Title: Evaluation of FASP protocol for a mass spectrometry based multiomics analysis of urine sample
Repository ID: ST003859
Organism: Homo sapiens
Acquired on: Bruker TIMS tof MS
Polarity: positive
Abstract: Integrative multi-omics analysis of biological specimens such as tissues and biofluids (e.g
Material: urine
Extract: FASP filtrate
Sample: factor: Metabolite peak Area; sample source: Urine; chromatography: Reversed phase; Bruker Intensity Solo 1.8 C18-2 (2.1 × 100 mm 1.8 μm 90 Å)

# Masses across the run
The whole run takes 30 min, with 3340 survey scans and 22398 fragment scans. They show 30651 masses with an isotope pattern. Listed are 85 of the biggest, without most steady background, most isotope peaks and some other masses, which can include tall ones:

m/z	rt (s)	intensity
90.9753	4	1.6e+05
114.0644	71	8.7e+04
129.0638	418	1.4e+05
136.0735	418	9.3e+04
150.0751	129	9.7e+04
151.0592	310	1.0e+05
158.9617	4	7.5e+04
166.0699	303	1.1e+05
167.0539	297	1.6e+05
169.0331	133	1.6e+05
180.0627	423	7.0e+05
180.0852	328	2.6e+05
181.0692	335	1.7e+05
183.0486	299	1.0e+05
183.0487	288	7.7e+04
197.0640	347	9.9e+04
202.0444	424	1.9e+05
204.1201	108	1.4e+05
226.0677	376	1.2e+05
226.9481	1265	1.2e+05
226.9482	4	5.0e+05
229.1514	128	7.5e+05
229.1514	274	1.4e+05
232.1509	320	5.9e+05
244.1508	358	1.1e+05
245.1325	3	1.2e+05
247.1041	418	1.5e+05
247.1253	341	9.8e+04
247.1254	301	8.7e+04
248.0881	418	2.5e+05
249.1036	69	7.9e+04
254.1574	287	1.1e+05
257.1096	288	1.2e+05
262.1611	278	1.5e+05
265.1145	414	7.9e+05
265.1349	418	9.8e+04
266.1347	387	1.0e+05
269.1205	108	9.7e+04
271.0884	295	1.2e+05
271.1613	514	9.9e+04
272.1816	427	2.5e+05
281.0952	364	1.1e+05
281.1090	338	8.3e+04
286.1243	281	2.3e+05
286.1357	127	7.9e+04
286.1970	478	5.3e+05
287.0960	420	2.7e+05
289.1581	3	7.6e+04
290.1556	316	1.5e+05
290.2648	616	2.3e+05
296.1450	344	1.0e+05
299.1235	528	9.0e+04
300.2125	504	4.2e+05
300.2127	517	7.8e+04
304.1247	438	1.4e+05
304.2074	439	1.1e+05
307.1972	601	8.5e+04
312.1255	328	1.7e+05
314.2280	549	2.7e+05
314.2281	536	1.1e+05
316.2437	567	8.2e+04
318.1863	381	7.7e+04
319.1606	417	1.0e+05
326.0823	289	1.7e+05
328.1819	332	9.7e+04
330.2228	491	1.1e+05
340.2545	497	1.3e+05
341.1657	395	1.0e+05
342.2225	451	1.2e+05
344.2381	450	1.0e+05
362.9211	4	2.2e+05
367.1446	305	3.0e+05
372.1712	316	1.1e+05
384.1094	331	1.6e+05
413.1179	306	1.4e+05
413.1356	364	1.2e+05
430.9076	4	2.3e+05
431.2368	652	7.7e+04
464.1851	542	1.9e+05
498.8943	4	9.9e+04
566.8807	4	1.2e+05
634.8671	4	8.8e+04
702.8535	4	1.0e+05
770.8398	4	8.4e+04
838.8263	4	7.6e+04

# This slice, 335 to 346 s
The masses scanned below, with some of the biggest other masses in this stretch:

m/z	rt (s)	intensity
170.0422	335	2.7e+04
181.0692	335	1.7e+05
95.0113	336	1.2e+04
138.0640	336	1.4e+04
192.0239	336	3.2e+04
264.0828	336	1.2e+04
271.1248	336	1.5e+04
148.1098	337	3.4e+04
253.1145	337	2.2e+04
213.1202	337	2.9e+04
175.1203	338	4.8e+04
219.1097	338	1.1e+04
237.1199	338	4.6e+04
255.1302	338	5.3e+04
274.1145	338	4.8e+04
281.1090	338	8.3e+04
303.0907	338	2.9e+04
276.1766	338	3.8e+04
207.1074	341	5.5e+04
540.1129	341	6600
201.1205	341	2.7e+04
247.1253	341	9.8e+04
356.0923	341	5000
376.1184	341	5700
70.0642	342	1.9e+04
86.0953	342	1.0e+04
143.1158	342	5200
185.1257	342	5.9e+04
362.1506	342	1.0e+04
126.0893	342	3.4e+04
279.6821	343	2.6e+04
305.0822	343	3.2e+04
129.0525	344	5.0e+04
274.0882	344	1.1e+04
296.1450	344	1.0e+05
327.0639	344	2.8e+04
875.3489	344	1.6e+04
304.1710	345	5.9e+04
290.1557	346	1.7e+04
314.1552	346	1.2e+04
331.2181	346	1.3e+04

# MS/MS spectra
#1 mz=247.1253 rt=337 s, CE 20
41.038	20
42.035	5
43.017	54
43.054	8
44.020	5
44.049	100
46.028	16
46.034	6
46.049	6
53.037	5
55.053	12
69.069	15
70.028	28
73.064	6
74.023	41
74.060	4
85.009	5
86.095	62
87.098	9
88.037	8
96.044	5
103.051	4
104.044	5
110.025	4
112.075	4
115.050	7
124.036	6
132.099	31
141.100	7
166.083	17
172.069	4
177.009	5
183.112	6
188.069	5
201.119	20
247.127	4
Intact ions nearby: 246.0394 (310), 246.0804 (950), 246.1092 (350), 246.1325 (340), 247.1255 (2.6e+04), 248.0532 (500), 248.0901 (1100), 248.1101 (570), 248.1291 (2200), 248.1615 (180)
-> C10H19N2O5+; most likely C10H18N2O5 as [M+H]+. No structure assigned.
Structure candidates for C10H18N2O5 [M+H]+, most likely first: beta-Aspartylleucine, CC(C)CC(NC(=O)CC(N)C(=O)O)C(=O)O 0.35 | not listed 0.65
Assigned peaks: 41.038 C3H5+ | 42.035 C2H4N+ | 43.017 C2H3O+ | 43.054 C3H7+ | 44.049 C2H6N+ | 46.028 CH4NO+ | 53.037 C4H5+ | 55.053 C4H7+ | 69.069 C5H9+ | 70.028 C3H4NO+ | 73.064 C4H9O+ | 74.023 C2H4NO2+ | 86.095 C5H12N+ | 88.037 C3H6NO2+ | 96.044 C5H6NO+ | 103.051 C3H7N2O2+ | 115.050 C4H7N2O2+ | 141.100 C7H13N2O+ | 183.112 C9H15N2O2+ | 247.127 C10H19N2O5+ (precursor)

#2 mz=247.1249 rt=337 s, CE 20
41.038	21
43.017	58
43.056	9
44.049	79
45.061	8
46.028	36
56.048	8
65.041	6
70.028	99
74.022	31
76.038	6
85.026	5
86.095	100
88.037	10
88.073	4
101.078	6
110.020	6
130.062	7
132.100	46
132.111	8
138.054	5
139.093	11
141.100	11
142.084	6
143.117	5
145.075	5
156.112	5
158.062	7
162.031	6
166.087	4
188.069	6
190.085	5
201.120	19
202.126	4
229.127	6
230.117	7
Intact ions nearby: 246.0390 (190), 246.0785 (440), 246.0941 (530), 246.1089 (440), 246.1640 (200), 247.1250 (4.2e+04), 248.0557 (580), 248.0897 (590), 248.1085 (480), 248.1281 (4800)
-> C10H19N2O5+; most likely C10H18N2O5 as [M+H]+. No structure assigned.
Structure candidates for C10H18N2O5 [M+H]+, most likely first: beta-Aspartylleucine, CC(C)CC(NC(=O)CC(N)C(=O)O)C(=O)O 0.35 | not listed 0.65
Assigned peaks: 41.038 C3H5+ | 43.017 C2H3O+ | 44.049 C2H6N+ | 46.028 CH4NO+ | 56.048 C3H6N+ | 70.028 C3H4NO+ | 74.022 C2H4NO2+ | 76.038 C2H6NO2+ | 85.026 C4H5O2+ | 86.095 C5H12N+ | 88.073 C4H10NO+ | 132.100 C6H14NO2+ | 138.054 C7H8NO2+ | 141.100 C7H13N2O+ | 142.084 C7H12NO2+ | 143.117 C7H15N2O+ | 145.075 C9H9N2+ | 166.087 C9H12NO2+ | 201.120 C9H17N2O3+

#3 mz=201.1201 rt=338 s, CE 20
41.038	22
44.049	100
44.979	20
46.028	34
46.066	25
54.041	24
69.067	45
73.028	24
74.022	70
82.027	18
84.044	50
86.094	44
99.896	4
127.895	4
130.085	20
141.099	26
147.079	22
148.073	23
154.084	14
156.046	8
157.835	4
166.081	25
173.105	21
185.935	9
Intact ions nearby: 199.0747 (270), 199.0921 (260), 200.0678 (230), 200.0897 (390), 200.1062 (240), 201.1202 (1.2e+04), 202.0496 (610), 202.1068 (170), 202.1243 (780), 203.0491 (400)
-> Elutes with scan 2, which has this ion among its fragments, so it may be a piece formed before the scan. Without that clue: Ion formula probably C9H17N2O3+. May be an in-source fragment.
Assigned peaks: 41.038 C3H5+ | 44.049 C2H6N+ | 46.028 CH4NO+ | 46.066 C2H8N+ | 73.028 C3H5O2+ | 74.022 C2H4NO2+ | 82.027 C4H4NO+ | 84.044 C4H6NO+ | 130.085 C6H12NO2+

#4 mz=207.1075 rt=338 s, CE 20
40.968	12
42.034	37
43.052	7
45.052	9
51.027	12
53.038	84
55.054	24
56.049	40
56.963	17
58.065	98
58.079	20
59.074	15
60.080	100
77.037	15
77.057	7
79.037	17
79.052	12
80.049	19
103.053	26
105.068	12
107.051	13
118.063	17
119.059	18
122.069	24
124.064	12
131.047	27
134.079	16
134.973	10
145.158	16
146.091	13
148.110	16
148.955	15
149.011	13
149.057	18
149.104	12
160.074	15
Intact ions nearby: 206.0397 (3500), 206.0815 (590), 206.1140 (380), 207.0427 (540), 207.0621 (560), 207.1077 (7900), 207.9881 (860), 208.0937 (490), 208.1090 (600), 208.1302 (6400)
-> [M+Na]+ of C9H16N2O2; best candidate, uncertain: N-[3-(2-oxopyrrolidin-1-yl)propyl]acetamide, CC(=O)NCCCN1CCCC1=O. This ion alone may not settle the call.
Assigned peaks: 42.034 C2H4N+ | 43.052 C3H7+ | 55.054 C4H7+ | 56.049 C3H6N+ | 58.065 C3H8N+ | 60.080 C3H10N+ | 80.049 C5H6N+ | 131.047 C7H8NaO+ | 146.091 C8H13NNa+ | 148.110 C8H15NNa+ | 149.057 C7H10NaO2+ | 149.104 C7H14N2Na+ | 160.074 C8H11NNaO+

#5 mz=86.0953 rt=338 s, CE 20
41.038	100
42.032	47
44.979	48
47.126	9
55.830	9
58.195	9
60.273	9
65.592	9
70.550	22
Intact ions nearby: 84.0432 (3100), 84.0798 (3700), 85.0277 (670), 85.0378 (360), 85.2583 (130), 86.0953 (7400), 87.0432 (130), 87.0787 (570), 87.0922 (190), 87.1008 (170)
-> Ion formula probably C5H12N+. May be an in-source fragment.
Assigned peaks: 41.038 C3H5+ | 42.032 C2H4N+

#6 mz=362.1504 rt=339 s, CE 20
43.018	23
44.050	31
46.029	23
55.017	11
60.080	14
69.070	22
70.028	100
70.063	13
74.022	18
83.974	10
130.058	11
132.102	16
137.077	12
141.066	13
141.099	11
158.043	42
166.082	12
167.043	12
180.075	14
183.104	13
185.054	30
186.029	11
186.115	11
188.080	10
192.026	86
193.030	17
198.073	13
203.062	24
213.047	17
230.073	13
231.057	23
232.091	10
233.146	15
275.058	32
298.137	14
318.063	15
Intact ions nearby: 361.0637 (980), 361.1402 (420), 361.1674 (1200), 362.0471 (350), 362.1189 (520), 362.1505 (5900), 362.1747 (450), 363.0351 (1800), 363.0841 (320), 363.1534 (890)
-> Ion formula probably C14H24N3O8+. This scan alone may not settle the call.
Structure candidates for C14H23N3O8 [M+H]+, most likely first: Asp-Asp-Leu, CC(C)CC(NC(=O)C(CC(=O)O)NC(=O)C(N)CC(=O)O)C(=O)O 0.13 | Asp-Asp-Ile, CCC(C)C(NC(=O)C(CC(=O)O)NC(=O)C(N)CC(=O)O)C(=O)O 0.12 | not listed 0.75
Assigned peaks: 43.018 C2H3O+ | 44.050 C2H6N+ | 46.029 CH4NO+ | 55.017 C3H3O+ | 60.080 C3H10N+ | 69.070 C5H9+ | 70.028 C3H4NO+ | 70.063 C4H8N+ | 74.022 C2H4NO2+ | 132.102 C6H14NO2+ | 141.066 C6H9N2O2+ | 158.043 C6H8NO4+ | 166.082 C4H12N3O4+ | 167.043 C7H7N2O3+ | 180.075 C8H10N3O2+ | 185.054 C7H9N2O4+ | 188.080 C10H10N3O+ | 232.091 C8H14N3O5+ | 233.146 C10H21N2O4+ | 298.137 C13H20N3O5+

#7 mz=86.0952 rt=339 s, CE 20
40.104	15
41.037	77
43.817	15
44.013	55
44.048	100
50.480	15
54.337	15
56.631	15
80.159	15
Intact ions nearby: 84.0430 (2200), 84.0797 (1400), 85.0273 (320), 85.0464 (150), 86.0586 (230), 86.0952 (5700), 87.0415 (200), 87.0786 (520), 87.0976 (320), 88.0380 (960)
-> Composition C5H12N+; not identified further. This scan alone may not settle the call.
Structure candidates for C5H11N [M+H]+, most likely first: Piperidine, C1CCNCC1 0.23 | 3-methylbut-3-en-2-amine, C=C(C)C(C)N 0.05 | 1-methylpyrrolidine, CN1CCCC1 0.03 | not listed 0.69
Assigned peaks: 41.037 C3H5+ | 44.048 C2H6N+

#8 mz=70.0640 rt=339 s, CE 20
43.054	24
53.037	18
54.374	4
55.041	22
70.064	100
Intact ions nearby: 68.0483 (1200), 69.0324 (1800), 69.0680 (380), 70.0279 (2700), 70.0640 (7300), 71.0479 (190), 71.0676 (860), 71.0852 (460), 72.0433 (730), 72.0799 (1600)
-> C4H8N+; most likely C4H7N as [M+H]+. No structure assigned.
Structure candidates for C4H7N [M+H]+, most likely first: 2-methylcyclopropan-1-imine, CC1CC1=N 0.13 | Isobutyronitrile, CC(C)C#N 0.08 | 3-methyl-1,2-dihydroazete, CC1=CNC1 0.04 | 2,2-dimethylazirine, CC1(C)C=N1 0.03 | not listed 0.72
Assigned peaks: 43.054 C3H7+ | 53.037 C4H5+ | 70.064 C4H8N+ (precursor)

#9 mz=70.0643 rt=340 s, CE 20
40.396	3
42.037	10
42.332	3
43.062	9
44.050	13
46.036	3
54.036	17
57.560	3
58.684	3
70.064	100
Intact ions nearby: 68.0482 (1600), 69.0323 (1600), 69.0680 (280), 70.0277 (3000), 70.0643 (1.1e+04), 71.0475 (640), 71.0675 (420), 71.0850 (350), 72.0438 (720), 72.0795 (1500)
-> Composition C4H8N+; not identified further. May be an in-source fragment.

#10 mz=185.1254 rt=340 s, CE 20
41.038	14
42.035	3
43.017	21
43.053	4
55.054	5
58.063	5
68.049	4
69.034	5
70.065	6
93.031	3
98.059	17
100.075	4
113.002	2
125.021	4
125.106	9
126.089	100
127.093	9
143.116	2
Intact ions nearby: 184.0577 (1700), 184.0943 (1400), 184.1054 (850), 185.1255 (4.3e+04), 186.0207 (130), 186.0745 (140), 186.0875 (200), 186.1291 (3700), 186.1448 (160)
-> Appears at about the same time as scan 4, and the two masses fit one molecule, C9H16N2O2, as [M+Na]+ there and [M+H]+ here. [M+H]+ of C9H16N2O2; best candidate, uncertain: N-[3-(2-oxopyrrolidin-1-yl)propyl]acetamide, CC(=O)NCCCN1CCCC1=O. Class: Pyrrolidines.
Structure candidates for C9H16N2O2 [M+H]+, most likely first: N-[3-(2-oxopyrrolidin-1-yl)propyl]acetamide, CC(=O)NCCCN1CCCC1=O 0.63 | 1-[3-(ethenoxyamino)propyl]pyrrolidin-2-one, C=CONCCCN1CCCC1=O 0.03 | not listed 0.34
Assigned peaks: 41.038 C3H5+ | 43.017 C2H3O+ | 55.054 C4H7+ | 58.063 C3H8N+ | 69.034 C4H5O+ | 70.065 C4H8N+ | 98.059 C5H8NO+ | 100.075 C5H10NO+ | 125.106 C7H13N2+ | 126.089 C7H12NO+

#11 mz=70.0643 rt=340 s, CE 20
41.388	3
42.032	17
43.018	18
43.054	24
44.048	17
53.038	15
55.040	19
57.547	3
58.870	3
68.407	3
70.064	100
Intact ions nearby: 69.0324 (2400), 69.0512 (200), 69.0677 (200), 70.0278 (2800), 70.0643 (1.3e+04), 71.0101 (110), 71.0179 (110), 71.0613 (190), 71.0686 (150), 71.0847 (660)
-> Composition C4H8N+; not identified further. May be an in-source fragment.
Assigned peaks: 42.032 C2H4N+ | 43.054 C3H7+ | 44.048 C2H6N+ | 53.038 C4H5+ | 70.064 C4H8N+ (precursor)

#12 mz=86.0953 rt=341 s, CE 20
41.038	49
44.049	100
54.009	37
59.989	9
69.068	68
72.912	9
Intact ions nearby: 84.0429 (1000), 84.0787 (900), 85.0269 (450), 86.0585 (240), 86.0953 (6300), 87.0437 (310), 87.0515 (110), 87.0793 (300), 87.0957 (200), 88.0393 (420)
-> Composition C5H12N+; not identified further. May be an in-source fragment.
Assigned peaks: 41.038 C3H5+ | 44.049 C2H6N+ | 69.068 C5H9+

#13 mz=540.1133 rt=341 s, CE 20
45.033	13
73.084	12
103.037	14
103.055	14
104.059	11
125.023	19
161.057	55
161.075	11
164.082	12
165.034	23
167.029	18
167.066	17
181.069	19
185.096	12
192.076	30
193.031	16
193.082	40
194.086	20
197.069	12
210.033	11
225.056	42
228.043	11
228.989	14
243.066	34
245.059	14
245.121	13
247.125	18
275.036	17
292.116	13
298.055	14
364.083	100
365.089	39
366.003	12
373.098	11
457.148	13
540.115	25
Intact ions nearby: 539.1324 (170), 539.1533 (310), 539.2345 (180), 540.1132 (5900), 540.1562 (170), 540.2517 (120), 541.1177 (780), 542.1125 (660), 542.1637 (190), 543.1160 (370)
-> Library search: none. Formula: undetermined. Mass differences fit C6H8O6 to 364.083. By mass alone: 103.037 C4H7O3+, 45.033 C2H5O+.

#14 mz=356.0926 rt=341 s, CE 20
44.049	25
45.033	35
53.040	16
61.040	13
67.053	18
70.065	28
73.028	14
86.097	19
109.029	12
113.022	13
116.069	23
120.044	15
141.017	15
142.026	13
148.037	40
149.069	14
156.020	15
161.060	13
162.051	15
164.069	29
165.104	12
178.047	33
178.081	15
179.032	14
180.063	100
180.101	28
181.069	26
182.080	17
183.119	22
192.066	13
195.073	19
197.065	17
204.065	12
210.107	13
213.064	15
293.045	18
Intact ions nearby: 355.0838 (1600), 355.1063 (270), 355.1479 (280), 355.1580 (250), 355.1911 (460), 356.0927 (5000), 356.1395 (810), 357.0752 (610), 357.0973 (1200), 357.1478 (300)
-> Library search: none. Formula: undetermined. Mass differences fit C6H8O6 to 180.063. By mass alone: 116.069 C5H10NO2+, 86.097 C5H12N+, 73.028 C3H5O2+, 70.065 C4H8N+, 53.040 C4H5+, 45.033 C2H5O+, 44.049 C2H6N+. Commonly read as 86.097 (leucine or isoleucine immonium), 70.065 (proline immonium), though other structures fit.

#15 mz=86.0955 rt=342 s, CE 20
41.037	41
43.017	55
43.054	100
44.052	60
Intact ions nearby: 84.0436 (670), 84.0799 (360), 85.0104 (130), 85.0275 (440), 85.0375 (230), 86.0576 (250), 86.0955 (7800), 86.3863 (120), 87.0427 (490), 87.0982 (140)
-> Composition C5H12N+; not identified further.
Assigned peaks: 41.037 C3H5+ | 43.054 C3H7+

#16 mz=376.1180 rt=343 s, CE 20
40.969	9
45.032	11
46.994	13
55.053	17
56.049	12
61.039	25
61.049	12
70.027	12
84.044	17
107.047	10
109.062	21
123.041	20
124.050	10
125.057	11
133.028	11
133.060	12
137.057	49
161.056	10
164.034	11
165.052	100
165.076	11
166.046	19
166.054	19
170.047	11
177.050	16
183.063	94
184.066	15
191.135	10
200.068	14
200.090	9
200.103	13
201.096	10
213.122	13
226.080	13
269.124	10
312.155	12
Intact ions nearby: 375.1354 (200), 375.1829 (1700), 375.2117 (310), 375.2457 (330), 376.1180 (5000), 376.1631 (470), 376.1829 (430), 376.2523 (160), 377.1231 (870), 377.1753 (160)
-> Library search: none. Formula: undetermined. By mass alone: 70.027 C3H4NO+, 56.049 C3H6N+, 55.053 C4H7+, 45.032 C2H5O+.

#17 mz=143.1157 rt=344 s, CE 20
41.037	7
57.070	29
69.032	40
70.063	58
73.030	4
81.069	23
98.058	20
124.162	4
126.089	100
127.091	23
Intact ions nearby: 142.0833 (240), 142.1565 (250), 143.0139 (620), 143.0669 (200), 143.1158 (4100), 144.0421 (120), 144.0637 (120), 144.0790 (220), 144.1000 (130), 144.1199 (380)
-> Composition C7H15N2O+; not identified further.
Assigned peaks: 41.037 C3H5+ | 57.070 C4H9+ | 69.032 C4H5O+ | 70.063 C4H8N+ | 81.069 C6H9+ | 98.058 C5H8NO+ | 126.089 C7H12NO+

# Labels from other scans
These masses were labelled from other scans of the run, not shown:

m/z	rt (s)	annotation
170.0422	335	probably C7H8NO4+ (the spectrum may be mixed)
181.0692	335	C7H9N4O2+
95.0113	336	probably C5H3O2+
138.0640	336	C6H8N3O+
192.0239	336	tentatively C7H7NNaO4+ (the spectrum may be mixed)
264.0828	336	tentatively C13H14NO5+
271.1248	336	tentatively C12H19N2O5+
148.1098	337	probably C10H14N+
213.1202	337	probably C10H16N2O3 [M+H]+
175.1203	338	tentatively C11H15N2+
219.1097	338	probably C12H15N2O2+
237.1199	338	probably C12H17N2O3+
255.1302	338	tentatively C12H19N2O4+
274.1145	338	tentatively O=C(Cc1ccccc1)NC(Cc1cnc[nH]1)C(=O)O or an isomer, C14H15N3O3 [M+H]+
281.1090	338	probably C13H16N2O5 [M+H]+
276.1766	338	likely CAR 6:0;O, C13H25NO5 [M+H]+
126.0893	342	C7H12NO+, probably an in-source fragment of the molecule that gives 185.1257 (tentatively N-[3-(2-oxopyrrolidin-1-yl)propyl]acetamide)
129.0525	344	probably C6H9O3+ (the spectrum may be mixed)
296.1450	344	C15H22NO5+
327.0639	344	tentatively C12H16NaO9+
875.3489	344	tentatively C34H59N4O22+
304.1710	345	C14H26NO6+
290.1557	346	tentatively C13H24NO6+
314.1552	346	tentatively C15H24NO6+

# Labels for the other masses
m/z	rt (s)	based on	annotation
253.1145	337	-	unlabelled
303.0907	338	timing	probably [M+Na]+ of the molecule that gives 281.1090 (C13H16N2O5)
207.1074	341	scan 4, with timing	probably [M+Na]+ of the molecule that gives 185.1257 (tentatively N-[3-(2-oxopyrrolidin-1-yl)propyl]acetamide)
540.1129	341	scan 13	unlabelled
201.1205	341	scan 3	tentatively C9H17N2O3+
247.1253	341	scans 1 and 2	probably C10H18N2O5 [M+H]+
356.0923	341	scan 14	unlabelled
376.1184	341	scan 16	unlabelled
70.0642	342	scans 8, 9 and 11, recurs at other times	probably C4H7N [M+H]+ (perhaps background, or a peak's tail)
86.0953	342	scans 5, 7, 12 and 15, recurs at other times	tentatively C5H12N+ (perhaps background, or a peak's tail)
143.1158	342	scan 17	C7H15N2O+
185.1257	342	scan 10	tentatively N-[3-(2-oxopyrrolidin-1-yl)propyl]acetamide, C9H16N2O2 [M+H]+
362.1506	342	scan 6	tentatively C14H24N3O8+
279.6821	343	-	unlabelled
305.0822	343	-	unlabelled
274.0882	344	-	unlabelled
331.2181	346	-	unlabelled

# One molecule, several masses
- At 338 s, 2 masses probably come from one molecule, C13H16N2O5: 281.1090 [M+H]+ and 303.0907 [M+Na]+.
- At 342 s, 3 masses probably come from one molecule, tentatively N-[3-(2-oxopyrrolidin-1-yl)propyl]acetamide (C9H16N2O2): 185.1257 [M+H]+, 207.1074 [M+Na]+ and 126.0893 fragment.